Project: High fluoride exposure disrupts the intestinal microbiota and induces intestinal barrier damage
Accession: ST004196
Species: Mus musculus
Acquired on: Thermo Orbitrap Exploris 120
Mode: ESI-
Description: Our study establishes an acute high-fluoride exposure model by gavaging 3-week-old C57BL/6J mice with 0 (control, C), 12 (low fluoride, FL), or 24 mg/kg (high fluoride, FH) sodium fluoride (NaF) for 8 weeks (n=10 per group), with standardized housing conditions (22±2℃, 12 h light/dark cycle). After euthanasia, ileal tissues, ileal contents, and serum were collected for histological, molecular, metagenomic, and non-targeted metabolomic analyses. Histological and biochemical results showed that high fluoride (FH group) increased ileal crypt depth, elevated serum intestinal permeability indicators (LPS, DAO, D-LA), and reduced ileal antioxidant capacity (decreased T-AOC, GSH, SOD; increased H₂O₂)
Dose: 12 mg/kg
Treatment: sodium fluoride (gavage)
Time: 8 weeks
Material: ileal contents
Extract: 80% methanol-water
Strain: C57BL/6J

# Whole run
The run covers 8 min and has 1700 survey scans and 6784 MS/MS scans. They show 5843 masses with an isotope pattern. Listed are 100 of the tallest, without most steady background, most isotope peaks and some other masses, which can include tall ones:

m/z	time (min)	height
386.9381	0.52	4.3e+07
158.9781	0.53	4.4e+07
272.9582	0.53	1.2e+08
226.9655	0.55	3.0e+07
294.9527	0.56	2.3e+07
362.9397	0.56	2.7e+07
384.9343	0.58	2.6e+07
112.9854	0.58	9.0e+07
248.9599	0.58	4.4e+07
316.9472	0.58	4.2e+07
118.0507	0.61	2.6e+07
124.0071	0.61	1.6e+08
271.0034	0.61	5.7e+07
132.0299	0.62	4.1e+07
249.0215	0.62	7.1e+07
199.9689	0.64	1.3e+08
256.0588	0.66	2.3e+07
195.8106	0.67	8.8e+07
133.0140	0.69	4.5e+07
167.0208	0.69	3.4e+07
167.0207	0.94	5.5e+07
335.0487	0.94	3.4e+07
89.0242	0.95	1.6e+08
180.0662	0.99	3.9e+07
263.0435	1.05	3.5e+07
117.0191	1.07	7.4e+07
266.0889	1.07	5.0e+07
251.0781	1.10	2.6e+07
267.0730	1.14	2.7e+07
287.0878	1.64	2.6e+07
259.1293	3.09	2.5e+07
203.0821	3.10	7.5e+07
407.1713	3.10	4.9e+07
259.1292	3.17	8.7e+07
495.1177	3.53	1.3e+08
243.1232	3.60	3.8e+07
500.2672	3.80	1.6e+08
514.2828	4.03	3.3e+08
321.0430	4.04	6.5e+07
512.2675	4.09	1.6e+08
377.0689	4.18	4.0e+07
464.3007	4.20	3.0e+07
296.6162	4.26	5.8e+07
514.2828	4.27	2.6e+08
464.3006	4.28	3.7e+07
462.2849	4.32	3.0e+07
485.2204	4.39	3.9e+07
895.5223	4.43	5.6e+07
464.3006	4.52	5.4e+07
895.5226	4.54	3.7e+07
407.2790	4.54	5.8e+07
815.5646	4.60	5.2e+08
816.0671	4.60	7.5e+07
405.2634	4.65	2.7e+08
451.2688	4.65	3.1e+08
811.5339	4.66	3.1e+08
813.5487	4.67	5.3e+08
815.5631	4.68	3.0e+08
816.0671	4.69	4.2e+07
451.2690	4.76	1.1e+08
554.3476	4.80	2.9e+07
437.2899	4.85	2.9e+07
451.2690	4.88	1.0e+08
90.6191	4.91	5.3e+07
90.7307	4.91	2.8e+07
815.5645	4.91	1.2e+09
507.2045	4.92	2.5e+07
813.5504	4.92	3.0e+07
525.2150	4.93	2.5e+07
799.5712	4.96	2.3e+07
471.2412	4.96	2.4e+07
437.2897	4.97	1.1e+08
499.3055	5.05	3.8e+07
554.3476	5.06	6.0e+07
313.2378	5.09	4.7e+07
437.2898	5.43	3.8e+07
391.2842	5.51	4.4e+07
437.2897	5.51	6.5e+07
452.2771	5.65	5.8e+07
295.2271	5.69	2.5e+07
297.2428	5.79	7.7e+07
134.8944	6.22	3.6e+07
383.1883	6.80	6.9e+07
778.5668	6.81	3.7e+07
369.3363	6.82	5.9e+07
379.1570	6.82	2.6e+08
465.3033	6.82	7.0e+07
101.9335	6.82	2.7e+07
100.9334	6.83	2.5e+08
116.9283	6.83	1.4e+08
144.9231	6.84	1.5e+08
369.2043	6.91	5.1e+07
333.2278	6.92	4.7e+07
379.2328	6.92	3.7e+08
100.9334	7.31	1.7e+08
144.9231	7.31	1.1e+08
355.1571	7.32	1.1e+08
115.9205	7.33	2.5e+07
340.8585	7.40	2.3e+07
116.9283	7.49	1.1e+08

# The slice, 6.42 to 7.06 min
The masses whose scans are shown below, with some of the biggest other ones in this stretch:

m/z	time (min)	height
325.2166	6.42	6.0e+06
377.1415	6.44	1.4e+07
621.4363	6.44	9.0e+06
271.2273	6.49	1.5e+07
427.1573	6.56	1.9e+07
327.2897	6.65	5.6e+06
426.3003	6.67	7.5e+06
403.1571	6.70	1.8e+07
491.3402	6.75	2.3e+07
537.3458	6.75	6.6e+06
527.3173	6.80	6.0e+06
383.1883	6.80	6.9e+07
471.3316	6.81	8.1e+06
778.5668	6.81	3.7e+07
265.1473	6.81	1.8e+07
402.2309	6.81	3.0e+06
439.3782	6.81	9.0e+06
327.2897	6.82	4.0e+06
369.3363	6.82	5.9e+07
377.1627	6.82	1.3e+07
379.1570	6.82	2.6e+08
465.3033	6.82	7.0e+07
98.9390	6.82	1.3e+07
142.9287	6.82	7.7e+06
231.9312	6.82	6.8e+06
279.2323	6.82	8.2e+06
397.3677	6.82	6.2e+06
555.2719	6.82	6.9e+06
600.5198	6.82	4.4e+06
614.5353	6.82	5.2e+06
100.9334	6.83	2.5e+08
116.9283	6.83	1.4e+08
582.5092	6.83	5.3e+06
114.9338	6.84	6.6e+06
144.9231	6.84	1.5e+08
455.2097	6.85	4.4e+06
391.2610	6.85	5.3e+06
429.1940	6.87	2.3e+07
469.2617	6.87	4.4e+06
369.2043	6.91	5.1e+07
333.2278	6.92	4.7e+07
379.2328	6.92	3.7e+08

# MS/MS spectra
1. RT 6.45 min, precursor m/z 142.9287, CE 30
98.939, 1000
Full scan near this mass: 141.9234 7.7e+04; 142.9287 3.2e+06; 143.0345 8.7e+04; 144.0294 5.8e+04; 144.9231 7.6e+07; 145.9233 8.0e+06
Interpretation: Likely inorganic or metal-containing ion. A better scan would help confirm this.

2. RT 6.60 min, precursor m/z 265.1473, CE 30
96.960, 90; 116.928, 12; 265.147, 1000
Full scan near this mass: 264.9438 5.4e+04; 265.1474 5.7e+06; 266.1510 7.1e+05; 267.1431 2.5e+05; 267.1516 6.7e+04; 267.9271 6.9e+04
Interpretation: Dodecyl sulfate, CCCCCCCCCCCCOS(=O)(=O)O or a close isomer (C12H26O4S, [M-H]-).
Peaks: 265.147: C12H25O4S- (precursor); 96.960: HO4S-

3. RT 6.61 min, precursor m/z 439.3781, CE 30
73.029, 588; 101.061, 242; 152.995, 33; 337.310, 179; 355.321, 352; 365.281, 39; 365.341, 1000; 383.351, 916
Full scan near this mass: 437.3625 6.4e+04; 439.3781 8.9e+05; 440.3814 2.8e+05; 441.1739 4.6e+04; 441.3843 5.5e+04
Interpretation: Composition C27H51O4-; not identified further.
Peaks: 383.351: C24H47O3-; 365.341: C24H45O2-; 355.321: C22H43O3-; 337.310: C22H41O2-; 101.061: C5H9O2-; 73.029: C3H5O2-

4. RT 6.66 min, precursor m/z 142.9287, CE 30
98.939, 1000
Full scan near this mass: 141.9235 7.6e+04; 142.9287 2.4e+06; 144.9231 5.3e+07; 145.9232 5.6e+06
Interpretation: Likely inorganic or metal-containing ion. A better scan would help confirm this.

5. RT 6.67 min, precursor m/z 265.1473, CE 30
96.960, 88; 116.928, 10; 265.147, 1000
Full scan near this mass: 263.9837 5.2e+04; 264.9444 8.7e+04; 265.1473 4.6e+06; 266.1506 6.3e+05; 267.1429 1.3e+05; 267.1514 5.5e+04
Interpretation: Dodecyl sulfate, CCCCCCCCCCCCOS(=O)(=O)O or a close isomer (C12H26O4S, [M-H]-).
Peaks: 265.147: C12H25O4S- (precursor); 96.960: HO4S-

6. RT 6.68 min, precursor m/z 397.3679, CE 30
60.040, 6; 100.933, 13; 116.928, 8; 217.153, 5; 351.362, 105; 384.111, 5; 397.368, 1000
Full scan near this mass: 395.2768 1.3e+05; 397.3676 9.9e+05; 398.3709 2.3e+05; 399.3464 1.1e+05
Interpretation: Composition C25H49O3-; not identified further.
Peaks: 397.368: C25H49O3- (precursor); 351.362: C24H47O-

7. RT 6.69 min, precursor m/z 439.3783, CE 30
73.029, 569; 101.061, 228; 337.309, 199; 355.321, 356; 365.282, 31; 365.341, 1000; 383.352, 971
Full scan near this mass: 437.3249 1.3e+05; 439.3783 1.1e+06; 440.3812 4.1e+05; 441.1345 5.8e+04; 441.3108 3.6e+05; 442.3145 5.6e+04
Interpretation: Composition C27H51O4-; not identified further.
Peaks: 383.352: C24H47O3-; 365.341: C24H45O2-; 355.321: C22H43O3-; 101.061: C5H9O2-; 73.029: C3H5O2-

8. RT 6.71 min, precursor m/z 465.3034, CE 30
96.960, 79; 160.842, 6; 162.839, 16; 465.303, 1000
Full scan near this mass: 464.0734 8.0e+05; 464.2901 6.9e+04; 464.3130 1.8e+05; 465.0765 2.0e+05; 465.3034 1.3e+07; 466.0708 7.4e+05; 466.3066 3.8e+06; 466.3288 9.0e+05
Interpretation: Tentatively cholesterol sulfate, CC(C)CCCC(C)C1CCC2C3CC=C4CC(OS(=O)(=O)O)CCC4(C)C3CCC12C or a related isomer (C27H46O4S, [M-H]-).
Structure candidates for C27H46O4S [M-H]-, most likely first: 0.41 cholesterol sulfate, CC(C)CCCC(C)C1CCC2C3CC=C4CC(OS(=O)(=O)O)CCC4(C)C3CCC12C; 0.10 CC(CCC(C)(C)C)C1CCC2C3CC=C4CC(OS(=O)(=O)O)CCC4(C)C3CCC12C; 0.06 CC(C)CCCC(C)C1CC2C3CC=C4CC(OS(=O)(=O)O)CCC4(C)C3CCC2(C)C1; 0.05 CC(C)CCCC(C)C1CCC2C3CC=C4CCCC(OS(=O)(=O)O)C4(C)C3CCC12C; 0.05 CC(C)CCCC(C)C1CCC2C3CC=C4C(OS(=O)(=O)O)CCCC4(C)C3CCC12C; 0.33 something else
Peaks: 465.303: C27H45O4S- (precursor); 96.960: HO4S-

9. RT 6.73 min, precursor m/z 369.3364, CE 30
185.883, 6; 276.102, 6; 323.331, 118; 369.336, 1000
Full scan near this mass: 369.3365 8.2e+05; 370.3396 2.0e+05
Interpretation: Composition C23H45O3-; not identified further. Possibly formed in the source.
Peaks: 369.336: C23H45O3- (precursor); 323.331: C22H43O-

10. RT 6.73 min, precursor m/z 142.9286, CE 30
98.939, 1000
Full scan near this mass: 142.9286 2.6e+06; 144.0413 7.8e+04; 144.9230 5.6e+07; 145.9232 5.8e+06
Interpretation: Likely inorganic or metal-containing ion. A better scan would help confirm this.

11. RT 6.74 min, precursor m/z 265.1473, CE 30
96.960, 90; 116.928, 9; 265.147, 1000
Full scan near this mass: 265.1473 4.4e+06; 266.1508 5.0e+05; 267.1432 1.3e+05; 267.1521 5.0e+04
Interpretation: Dodecyl sulfate, CCCCCCCCCCCCOS(=O)(=O)O or a close isomer (C12H26O4S, [M-H]-). Likely class: Organic sulfuric acids and derivatives.
Peaks: 265.147: C12H25O4S- (precursor); 96.960: HO4S-

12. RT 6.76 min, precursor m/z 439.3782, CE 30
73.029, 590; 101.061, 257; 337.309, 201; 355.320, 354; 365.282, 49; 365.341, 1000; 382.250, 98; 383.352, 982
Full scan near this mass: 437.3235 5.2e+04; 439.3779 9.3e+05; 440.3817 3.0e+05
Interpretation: Composition C27H51O4-; not identified further.
Peaks: 383.352: C24H47O3-; 365.341: C24H45O2-; 355.320: C22H43O3-; 101.061: C5H9O2-; 73.029: C3H5O2-

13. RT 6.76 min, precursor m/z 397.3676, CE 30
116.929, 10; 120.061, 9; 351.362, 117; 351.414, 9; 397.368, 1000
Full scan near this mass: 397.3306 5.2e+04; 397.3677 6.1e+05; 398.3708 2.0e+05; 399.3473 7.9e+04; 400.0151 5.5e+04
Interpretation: Composition C25H49O3-; not identified further.
Peaks: 397.368: C25H49O3- (precursor); 351.362: C24H47O-

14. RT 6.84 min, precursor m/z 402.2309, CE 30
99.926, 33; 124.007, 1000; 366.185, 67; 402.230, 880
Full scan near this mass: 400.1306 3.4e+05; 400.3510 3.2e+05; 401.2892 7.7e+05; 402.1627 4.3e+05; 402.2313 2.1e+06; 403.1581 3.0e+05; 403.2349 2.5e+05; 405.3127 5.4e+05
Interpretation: Best ion formula, uncertain: C20H36NO5S-.
Peaks: 402.230: C20H36NO5S- (precursor); 124.007: C2H6NO3S-

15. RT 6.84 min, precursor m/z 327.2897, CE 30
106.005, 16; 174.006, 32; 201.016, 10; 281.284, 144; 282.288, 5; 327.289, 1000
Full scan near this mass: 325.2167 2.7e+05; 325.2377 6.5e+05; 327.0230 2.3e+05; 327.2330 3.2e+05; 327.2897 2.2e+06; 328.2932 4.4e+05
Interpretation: Composition C20H39O3-; not identified further.
Peaks: 327.289: C20H39O3- (precursor); 281.284: C19H37O-

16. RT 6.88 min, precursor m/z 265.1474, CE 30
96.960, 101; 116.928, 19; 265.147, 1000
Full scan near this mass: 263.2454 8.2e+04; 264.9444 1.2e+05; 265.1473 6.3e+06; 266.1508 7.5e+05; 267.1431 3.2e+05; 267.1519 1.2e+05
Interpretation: Dodecyl sulfate, CCCCCCCCCCCCOS(=O)(=O)O or a close isomer (C12H26O4S, [M-H]-).
Peaks: 265.147: C12H25O4S- (precursor); 96.960: HO4S-

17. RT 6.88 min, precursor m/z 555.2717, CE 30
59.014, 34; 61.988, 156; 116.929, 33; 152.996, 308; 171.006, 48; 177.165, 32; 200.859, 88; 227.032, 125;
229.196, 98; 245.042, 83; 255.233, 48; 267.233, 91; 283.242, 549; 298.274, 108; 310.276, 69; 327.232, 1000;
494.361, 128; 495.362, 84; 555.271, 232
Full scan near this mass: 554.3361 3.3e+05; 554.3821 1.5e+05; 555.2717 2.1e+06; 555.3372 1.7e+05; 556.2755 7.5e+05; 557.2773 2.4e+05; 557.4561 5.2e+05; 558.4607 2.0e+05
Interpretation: lysophosphatidylglycerol; LPG 22:6; C28H45O9P; [M-H]-.
Peaks: 555.271: C28H44O9P- (precursor); 327.232: C22H31O2-; 283.242: C21H31-; 267.233: C17H31O2-; 255.233: C16H31O2-; 245.042: C6H14O8P-; 229.196: C17H25-; 227.032: C6H12O7P-; 171.006: C3H8O6P-; 152.996: C3H6O5P-

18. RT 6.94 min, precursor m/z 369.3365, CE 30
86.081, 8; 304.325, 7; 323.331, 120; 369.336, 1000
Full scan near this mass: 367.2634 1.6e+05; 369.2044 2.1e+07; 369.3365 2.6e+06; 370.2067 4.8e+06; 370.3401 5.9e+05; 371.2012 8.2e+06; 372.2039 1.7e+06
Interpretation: Composition C23H45O3-; not identified further.
Peaks: 369.336: C23H45O3- (precursor); 323.331: C22H43O-

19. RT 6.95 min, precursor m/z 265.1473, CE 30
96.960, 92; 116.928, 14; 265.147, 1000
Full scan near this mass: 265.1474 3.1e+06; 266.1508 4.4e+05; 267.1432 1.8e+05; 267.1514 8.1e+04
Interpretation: Dodecyl sulfate, CCCCCCCCCCCCOS(=O)(=O)O or a close isomer (C12H26O4S, [M-H]-).
Peaks: 265.147: C12H25O4S- (precursor); 96.960: HO4S-

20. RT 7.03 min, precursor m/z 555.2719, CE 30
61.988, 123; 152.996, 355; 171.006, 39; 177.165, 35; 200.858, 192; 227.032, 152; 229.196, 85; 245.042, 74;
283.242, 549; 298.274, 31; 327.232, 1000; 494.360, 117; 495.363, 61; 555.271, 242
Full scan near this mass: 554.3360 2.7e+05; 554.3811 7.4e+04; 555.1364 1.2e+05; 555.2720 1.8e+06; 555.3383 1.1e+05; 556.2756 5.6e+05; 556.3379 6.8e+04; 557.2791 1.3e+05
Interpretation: lysophosphatidylglycerol; LPG 22:6; C28H45O9P; [M-H]-. The chain is known only by its carbons and double bonds.
Peaks: 555.271: C28H44O9P- (precursor); 327.232: C22H31O2-; 283.242: C21H31-; 245.042: C6H14O8P-; 229.196: C17H25-; 227.032: C6H12O7P-; 152.996: C3H6O5P-

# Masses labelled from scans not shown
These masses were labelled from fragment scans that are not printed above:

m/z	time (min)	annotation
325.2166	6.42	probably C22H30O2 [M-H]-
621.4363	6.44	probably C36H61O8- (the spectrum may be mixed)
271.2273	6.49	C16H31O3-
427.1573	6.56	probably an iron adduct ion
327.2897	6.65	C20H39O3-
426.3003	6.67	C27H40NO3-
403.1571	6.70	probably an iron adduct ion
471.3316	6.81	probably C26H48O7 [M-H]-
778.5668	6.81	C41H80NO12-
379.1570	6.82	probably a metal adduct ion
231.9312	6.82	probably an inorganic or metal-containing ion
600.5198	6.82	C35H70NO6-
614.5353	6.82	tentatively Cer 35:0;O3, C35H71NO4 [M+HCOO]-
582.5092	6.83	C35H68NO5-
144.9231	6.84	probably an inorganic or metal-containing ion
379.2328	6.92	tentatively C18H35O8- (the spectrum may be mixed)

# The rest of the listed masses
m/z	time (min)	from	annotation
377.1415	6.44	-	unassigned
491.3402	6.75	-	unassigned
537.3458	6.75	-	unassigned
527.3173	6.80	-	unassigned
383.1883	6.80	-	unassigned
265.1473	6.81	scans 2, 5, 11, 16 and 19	Dodecyl sulfate or an isomer, C12H26O4S [M-H]-, usually a lab contaminant
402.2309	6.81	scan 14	tentatively C20H36NO5S-
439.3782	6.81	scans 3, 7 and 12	C27H51O4-
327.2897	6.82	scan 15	C20H39O3-
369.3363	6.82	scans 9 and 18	C23H45O3-
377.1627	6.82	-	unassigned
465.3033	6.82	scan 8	tentatively cholesterol sulfate or an isomer, C27H46O4S [M-H]-
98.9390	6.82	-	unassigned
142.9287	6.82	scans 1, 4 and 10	probably an inorganic or metal-containing ion
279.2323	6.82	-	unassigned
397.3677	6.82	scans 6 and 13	C25H49O3-
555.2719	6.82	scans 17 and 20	LPG 22:6, C28H45O9P [M-H]-
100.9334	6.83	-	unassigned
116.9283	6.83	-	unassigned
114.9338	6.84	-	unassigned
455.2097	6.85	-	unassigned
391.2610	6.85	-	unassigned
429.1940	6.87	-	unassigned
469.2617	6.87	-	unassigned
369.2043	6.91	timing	probably [M+Cl]- of the molecule that gives 379.2328 (tentatively C17H34O6)
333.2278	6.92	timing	probably [M-H]- of the molecule that gives 379.2328 (tentatively C17H34O6)

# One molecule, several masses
- At 6.92 min, 3 masses probably come from one molecule, C17H34O6: 379.2328 [M+HCOO]-, 333.2278 [M-H]- and 369.2043 [M+Cl]-.